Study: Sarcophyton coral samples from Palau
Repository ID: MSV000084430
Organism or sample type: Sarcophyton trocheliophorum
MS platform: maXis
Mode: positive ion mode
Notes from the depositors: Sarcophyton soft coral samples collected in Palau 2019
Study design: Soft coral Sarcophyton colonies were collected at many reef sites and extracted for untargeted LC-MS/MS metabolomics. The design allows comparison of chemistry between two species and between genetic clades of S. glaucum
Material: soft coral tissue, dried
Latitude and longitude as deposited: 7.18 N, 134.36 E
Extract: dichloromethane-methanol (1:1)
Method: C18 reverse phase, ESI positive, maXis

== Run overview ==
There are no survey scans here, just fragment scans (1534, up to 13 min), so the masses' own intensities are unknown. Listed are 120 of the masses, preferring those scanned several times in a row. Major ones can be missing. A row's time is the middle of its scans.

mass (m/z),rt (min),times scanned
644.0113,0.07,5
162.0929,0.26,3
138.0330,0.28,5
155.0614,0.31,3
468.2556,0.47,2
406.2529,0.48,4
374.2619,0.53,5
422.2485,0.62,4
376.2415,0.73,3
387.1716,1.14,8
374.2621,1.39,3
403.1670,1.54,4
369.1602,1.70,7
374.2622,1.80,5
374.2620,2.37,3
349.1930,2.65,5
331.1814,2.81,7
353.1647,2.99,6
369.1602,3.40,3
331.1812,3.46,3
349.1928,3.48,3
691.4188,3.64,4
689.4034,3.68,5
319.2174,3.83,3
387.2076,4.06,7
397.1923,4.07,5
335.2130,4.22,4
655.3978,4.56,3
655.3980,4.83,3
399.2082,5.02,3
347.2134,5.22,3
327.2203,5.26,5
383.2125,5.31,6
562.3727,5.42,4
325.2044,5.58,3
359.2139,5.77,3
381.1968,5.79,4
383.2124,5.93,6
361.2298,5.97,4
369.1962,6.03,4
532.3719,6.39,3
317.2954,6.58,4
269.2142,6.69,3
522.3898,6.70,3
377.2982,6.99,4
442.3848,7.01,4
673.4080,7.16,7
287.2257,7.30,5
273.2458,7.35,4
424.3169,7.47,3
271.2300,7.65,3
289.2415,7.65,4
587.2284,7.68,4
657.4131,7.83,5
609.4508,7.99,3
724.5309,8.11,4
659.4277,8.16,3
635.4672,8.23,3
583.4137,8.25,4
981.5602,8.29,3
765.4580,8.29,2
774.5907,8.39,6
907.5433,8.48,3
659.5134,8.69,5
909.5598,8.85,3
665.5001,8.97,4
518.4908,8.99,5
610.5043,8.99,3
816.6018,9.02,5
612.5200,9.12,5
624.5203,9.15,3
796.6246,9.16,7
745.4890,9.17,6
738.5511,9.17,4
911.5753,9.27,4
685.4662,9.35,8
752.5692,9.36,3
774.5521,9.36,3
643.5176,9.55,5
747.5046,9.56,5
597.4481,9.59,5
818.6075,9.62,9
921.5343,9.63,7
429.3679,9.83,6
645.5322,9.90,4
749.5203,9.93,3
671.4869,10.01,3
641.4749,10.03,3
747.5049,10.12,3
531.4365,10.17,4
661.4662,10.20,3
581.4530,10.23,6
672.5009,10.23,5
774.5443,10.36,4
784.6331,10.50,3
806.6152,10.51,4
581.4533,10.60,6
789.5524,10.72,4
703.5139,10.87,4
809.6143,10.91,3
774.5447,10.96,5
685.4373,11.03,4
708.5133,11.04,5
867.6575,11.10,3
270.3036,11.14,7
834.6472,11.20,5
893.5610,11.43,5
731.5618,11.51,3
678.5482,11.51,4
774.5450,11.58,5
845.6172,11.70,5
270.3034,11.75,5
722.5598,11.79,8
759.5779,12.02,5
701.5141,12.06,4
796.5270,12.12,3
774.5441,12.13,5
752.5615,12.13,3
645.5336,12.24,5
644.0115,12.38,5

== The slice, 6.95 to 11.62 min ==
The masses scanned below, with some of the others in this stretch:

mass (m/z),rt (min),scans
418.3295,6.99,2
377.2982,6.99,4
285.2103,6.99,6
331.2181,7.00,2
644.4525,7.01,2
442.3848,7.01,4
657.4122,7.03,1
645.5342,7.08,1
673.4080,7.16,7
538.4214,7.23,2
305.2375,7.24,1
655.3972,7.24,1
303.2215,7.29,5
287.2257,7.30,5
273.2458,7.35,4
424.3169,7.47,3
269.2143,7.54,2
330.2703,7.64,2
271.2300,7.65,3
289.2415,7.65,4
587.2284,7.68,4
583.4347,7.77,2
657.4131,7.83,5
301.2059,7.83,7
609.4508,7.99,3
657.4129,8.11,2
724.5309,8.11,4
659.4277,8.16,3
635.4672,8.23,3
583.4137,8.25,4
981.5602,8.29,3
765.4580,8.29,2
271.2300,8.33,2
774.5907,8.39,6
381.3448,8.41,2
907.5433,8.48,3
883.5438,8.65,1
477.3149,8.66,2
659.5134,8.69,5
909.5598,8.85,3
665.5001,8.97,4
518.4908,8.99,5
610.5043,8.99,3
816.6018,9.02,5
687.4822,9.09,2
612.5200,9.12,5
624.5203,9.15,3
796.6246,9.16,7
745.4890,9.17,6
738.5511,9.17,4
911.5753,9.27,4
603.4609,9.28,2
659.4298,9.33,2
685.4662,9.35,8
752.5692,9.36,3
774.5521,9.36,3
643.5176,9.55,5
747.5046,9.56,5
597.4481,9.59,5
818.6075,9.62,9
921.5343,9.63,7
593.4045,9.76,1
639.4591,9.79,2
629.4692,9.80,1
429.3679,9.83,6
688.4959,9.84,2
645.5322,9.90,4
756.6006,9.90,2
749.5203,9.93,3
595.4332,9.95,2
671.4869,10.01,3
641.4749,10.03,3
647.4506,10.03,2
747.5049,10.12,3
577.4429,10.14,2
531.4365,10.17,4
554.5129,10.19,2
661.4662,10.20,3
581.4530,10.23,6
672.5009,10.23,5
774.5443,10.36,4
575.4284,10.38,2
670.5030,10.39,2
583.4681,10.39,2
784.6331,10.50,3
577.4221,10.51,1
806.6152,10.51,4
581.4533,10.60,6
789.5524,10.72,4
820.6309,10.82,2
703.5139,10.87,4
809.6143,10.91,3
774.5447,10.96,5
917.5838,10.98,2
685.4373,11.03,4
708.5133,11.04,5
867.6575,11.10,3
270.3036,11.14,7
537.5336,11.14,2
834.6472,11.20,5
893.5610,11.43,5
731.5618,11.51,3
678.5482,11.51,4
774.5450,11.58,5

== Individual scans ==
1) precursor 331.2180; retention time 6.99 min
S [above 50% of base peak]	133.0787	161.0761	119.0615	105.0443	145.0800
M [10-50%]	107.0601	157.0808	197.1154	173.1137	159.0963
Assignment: By mass alone: 107.0601 C6H7N2+, 105.0443 C6H5N2+. Formula: undetermined. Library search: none.

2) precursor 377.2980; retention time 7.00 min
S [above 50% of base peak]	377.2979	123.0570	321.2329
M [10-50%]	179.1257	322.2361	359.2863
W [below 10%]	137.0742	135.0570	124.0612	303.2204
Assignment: Losses from the precursor: H2O to 359.2863. Formula: undetermined. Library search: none.

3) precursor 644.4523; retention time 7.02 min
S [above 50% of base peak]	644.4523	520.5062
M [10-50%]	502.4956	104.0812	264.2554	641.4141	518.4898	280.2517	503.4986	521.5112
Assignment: By mass alone: 104.0812 C3H10N3O+. Formula: undetermined. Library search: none.

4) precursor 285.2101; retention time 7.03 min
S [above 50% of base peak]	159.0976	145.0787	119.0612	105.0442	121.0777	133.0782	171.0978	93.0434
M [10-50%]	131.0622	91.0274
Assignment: Formula: undetermined. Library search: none.

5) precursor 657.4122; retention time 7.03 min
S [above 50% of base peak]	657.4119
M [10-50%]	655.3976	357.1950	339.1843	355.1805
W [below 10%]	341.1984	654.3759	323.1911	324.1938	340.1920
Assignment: Tentative formulas, best first: C37H57N2O8+ 0.59. If right, neutral C37H56N2O8, [M+H]+. Assuming C37H57N2O8+: fragment formulas: 357.1950 C24H25N2O+, 355.1805 C24H23N2O+, 340.1920 C21H26NO3+, 339.1843 C24H23N2+. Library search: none.

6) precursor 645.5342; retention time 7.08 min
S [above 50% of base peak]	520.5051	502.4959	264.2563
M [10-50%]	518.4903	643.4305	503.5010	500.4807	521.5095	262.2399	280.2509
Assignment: Formula: undetermined. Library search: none.

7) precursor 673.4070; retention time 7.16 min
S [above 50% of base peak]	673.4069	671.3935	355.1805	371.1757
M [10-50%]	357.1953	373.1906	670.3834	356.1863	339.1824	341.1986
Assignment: Tentative composition C40H58NaO7+. This ion alone may not settle the call.

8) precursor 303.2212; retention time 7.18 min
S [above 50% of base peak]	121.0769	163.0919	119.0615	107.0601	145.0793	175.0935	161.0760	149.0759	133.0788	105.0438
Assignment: Formula: undetermined. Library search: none.

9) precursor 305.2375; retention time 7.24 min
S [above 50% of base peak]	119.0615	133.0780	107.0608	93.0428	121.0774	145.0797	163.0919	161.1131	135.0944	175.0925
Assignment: Formula: undetermined. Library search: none.

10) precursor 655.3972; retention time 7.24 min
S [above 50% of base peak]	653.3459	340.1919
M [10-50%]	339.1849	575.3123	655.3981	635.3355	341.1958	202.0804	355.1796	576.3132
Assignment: The ion is C40H56NaO6+. This scan alone may not settle the call. Much of the strong signal is not assigned to this ion.

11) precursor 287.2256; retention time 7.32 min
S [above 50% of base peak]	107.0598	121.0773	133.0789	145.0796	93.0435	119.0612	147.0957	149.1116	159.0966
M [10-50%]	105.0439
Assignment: Formula: undetermined. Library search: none.

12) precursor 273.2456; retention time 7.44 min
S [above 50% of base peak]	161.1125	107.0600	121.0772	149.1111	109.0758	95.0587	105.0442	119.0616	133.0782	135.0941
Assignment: Formula: undetermined. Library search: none.

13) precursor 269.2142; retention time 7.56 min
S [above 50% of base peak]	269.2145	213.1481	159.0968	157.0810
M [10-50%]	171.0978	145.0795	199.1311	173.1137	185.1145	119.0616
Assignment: Formula: undetermined. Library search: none.

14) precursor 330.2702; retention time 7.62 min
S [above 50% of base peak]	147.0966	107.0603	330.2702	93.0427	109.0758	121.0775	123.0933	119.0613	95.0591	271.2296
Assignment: By mass alone: 109.0758 C6H9N2+, 107.0603 C6H7N2+. Formula: undetermined. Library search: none.

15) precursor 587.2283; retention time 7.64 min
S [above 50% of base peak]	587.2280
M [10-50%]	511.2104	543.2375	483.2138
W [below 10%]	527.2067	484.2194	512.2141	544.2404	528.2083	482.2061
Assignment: Losses from the precursor: CO2 to 543.2375, C2H4O2 to 527.2067. Tentative formulas, best first: C26H39N2O11S+ 0.40. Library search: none.

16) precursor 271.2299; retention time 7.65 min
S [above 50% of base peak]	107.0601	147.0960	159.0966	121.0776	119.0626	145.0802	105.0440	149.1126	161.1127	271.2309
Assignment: Formula: undetermined. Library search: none.

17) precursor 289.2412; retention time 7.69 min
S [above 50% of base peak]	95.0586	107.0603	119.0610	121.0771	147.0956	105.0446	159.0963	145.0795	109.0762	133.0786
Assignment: By mass alone: 119.0610 C7H7N2+. Formula: undetermined. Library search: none.

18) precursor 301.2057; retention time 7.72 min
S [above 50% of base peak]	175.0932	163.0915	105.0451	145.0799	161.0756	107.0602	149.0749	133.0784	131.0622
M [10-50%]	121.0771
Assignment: Formula: undetermined. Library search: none.

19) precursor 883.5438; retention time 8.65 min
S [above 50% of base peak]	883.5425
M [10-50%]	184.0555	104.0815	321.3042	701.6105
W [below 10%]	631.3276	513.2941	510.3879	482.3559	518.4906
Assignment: By mass alone: 104.0815 C3H10N3O+. Formula: undetermined. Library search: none.

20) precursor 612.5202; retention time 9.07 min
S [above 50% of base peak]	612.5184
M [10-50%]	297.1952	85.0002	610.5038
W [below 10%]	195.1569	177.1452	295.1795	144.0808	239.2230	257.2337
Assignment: By mass alone: 144.0808 C10H10N+. Formula: undetermined. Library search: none.

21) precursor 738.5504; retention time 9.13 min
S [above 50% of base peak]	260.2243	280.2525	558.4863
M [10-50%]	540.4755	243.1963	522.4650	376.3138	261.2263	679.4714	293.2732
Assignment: Losses from the precursor: C6H12O6 to 558.4863. Formula: undetermined. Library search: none.

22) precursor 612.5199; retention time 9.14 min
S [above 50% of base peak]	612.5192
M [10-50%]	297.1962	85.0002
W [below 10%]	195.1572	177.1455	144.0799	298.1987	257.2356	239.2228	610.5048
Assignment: Formula: undetermined. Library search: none.

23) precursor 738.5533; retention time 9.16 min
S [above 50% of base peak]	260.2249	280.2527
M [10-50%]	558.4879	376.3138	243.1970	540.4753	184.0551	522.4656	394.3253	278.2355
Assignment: Losses from the precursor: C6H12O6 to 558.4879. Formula: undetermined. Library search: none.

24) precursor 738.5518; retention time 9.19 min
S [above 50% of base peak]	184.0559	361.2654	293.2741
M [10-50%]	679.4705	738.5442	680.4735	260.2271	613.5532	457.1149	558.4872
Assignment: Losses from the precursor: C6H12O6 to 558.4872. Formula: undetermined. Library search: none.

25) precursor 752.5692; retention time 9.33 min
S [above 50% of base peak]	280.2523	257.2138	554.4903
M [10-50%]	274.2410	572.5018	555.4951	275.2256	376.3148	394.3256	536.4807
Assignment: Formula: undetermined. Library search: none.

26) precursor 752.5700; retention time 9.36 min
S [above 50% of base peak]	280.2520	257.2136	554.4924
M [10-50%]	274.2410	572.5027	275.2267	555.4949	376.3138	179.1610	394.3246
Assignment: Formula: undetermined. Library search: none.

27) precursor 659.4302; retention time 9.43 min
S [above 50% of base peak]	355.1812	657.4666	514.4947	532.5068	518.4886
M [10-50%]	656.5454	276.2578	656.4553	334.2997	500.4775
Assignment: Formula: undetermined. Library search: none.

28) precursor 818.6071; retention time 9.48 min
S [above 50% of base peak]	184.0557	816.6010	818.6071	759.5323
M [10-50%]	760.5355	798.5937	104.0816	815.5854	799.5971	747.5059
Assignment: Losses from the precursor: C3H9N to 759.5323. By mass alone: 104.0816 C3H10N3O+. Formula: undetermined. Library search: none.

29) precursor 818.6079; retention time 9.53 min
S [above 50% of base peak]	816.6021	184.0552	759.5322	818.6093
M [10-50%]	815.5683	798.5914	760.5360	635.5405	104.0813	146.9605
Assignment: Losses from the precursor: C3H9N to 759.5322. By mass alone: 104.0813 C3H10N3O+. Formula: undetermined. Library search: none.

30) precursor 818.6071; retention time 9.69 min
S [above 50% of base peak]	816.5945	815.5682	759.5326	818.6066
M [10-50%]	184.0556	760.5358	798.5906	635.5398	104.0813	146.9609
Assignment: Losses from the precursor: C3H9N to 759.5326. By mass alone: 104.0813 C3H10N3O+. Formula: undetermined. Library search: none.

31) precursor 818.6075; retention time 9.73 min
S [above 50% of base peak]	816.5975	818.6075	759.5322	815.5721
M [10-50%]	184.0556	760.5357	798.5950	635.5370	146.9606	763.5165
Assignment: Losses from the precursor: C3H9N to 759.5322. Formula: undetermined. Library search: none.

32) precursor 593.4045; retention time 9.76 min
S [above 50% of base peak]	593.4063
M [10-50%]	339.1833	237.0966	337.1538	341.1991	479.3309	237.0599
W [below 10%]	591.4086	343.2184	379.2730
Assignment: Formula: undetermined. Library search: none.

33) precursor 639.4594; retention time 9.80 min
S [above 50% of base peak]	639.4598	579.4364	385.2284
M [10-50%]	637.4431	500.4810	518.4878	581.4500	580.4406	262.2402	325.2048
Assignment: Tentative composition C38H64NaO6+.

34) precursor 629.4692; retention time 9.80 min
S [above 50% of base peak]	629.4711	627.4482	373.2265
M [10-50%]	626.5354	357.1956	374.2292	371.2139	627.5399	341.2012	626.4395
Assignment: Formula: undetermined. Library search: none.

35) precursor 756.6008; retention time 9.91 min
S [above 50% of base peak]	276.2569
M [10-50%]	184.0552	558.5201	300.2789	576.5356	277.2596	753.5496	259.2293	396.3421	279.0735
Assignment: Tentative composition C43H82NO9+. This scan alone may not settle the call. Much of the strong signal is not assigned to this ion.

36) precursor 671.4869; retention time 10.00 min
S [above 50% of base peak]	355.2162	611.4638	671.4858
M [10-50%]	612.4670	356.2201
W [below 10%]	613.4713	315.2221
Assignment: Tentative composition C39H68NaO7+.

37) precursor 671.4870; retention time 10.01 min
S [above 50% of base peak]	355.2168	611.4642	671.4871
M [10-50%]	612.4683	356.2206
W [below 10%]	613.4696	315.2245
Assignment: Tentative composition C39H68NaO7+.

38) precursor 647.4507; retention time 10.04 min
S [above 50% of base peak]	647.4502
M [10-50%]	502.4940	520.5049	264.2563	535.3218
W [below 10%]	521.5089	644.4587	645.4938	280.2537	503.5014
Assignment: Tentative composition C36H64NaO8+. This scan alone may not settle the call.

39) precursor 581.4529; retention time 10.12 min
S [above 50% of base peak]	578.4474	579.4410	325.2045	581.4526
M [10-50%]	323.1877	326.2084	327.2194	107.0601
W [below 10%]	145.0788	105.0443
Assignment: By mass alone: 107.0601 C6H7N2+, 105.0443 C6H5N2+. Formula: undetermined. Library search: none.

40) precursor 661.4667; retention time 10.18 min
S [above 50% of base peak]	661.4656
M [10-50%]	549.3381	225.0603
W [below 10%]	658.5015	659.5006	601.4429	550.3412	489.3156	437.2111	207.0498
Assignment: Tentative composition C37H66NaO8+.
Peak formulas, by exact mass:
  m/z 207.0498 C7H11O7+
  m/z 225.0603 C7H13O8+
  m/z 549.3381 C29H50NaO8+
  m/z 601.4429 C35H62NaO6+
  m/z 661.4656 C37H66NaO8+ precursor

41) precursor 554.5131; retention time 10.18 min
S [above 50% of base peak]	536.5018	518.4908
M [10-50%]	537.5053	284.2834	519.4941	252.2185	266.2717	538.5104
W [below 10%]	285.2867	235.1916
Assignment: Losses from the precursor: H2O to 536.5018, 2 H2O to 518.4908. Formula: undetermined. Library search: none.

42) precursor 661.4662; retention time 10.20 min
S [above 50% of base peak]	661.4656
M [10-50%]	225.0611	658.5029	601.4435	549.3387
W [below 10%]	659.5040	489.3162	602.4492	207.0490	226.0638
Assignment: Tentative composition C37H66NaO8+.
Peak formulas, by exact mass:
  m/z 207.0490 C7H11O7+
  m/z 225.0611 C7H13O8+
  m/z 549.3387 C29H50NaO8+
  m/z 601.4435 C35H62NaO6+
  m/z 661.4656 C37H66NaO8+ precursor

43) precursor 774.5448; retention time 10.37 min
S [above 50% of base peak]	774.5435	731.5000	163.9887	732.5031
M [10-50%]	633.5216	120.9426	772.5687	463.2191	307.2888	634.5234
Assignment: Tentative composition C43H78NNaO7P+. This ion alone may not settle the call.

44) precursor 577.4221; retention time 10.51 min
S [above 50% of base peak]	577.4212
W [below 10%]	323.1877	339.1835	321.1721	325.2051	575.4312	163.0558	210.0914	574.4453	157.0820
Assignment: Formula: undetermined. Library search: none.

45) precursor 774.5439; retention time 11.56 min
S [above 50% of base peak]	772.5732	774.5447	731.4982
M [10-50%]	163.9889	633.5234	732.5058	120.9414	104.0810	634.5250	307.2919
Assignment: Losses from the precursor: C2H8NO4P to 633.5234. Formula: undetermined. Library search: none.

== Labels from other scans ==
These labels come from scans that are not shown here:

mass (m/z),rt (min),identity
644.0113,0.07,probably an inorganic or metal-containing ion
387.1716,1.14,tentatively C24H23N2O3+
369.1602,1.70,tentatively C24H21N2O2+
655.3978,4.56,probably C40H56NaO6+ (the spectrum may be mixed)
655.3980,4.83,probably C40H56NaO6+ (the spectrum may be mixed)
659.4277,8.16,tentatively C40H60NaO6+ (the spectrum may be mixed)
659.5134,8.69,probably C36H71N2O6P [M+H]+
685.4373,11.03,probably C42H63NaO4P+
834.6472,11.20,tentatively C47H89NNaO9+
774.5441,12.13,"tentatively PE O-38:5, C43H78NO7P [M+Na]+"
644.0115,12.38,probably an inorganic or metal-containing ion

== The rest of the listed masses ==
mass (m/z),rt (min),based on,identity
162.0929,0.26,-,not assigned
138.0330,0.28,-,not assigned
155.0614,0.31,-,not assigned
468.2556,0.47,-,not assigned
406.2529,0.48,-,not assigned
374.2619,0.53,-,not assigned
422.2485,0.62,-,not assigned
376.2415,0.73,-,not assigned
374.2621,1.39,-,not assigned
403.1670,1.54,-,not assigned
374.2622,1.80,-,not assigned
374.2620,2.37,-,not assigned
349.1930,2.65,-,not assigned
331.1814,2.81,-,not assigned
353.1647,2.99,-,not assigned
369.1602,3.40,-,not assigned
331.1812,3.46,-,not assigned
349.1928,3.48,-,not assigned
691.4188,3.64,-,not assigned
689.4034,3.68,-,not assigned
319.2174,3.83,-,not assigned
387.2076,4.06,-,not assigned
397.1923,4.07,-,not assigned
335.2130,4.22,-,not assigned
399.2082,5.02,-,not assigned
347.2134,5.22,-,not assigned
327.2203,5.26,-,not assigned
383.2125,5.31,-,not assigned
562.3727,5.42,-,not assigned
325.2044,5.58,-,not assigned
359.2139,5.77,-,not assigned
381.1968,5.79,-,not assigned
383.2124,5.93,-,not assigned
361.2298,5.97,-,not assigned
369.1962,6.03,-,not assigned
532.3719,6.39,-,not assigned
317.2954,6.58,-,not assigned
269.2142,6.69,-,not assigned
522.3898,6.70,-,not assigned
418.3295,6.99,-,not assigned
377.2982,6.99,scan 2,not assigned
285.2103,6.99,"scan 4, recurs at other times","not assigned (perhaps background, or a peak's tail)"
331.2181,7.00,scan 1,not assigned
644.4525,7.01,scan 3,not assigned
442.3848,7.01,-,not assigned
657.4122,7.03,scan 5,not assigned
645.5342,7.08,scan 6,not assigned
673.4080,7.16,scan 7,tentatively C40H58NaO7+
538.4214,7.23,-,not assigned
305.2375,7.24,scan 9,not assigned
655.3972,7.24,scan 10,probably C40H56NaO6+ (the spectrum may be mixed)
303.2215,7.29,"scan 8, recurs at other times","not assigned (perhaps background, or a peak's tail)"
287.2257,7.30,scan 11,not assigned
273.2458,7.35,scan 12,not assigned
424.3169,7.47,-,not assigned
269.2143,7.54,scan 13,not assigned
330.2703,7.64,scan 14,not assigned
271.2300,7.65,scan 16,not assigned
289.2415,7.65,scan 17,not assigned
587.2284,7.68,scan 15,not assigned
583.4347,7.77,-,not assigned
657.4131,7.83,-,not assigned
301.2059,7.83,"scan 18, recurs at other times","not assigned (perhaps background, or a peak's tail)"
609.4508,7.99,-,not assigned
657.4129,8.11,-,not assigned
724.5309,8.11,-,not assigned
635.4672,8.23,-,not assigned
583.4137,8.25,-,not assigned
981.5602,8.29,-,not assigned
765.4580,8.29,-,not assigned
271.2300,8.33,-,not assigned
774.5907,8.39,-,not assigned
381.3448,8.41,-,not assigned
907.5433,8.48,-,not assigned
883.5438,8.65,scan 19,not assigned
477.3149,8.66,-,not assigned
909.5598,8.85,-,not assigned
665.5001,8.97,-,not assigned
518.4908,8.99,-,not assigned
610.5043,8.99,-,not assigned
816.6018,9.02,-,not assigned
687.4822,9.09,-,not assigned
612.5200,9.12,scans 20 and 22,not assigned
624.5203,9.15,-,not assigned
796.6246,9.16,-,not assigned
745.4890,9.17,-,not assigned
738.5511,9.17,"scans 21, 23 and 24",not assigned
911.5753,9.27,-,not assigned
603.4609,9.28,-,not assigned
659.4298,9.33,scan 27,not assigned
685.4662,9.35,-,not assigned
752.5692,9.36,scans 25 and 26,not assigned
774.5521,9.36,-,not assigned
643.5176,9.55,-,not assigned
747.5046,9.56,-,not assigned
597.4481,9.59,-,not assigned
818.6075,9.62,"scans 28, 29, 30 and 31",not assigned
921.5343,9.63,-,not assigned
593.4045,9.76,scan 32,not assigned
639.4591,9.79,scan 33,tentatively C38H64NaO6+
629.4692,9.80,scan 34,not assigned
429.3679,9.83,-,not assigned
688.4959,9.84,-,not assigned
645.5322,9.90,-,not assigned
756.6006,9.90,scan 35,tentatively C43H82NO9+ (the spectrum may be mixed)
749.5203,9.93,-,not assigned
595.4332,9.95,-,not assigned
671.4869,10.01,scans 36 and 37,tentatively C39H68NaO7+
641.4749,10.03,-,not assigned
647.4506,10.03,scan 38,tentatively C36H64NaO8+
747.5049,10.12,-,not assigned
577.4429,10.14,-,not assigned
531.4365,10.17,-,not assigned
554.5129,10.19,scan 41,not assigned
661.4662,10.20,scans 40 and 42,tentatively C37H66NaO8+
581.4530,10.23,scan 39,not assigned
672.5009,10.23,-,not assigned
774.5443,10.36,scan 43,tentatively C43H78NNaO7P+
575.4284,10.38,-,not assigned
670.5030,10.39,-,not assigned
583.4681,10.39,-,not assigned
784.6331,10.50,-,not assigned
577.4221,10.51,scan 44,not assigned
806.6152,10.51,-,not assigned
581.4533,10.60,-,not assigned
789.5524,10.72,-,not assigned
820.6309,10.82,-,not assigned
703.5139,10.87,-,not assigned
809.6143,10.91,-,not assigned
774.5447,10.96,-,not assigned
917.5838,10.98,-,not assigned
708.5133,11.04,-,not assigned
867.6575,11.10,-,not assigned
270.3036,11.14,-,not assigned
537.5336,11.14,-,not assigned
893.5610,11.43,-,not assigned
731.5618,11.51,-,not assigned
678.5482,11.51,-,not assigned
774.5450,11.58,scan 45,not assigned
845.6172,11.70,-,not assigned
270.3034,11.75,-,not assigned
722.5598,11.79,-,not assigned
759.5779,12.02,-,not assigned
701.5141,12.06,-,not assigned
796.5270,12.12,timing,probably [M+2Na-H]+ of the molecule that gives 774.5441 (tentatively PE O-38:5)
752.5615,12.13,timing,probably [M+H]+ of the molecule that gives 774.5441 (tentatively PE O-38:5)
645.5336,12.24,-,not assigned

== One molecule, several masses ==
- At 12.13 min, 3 masses probably come from one molecule, tentatively PE O-38:5 (C43H78NO7P): 774.5441 [M+Na]+, 752.5615 [M+H]+ and 796.5270 [M+2Na-H]+.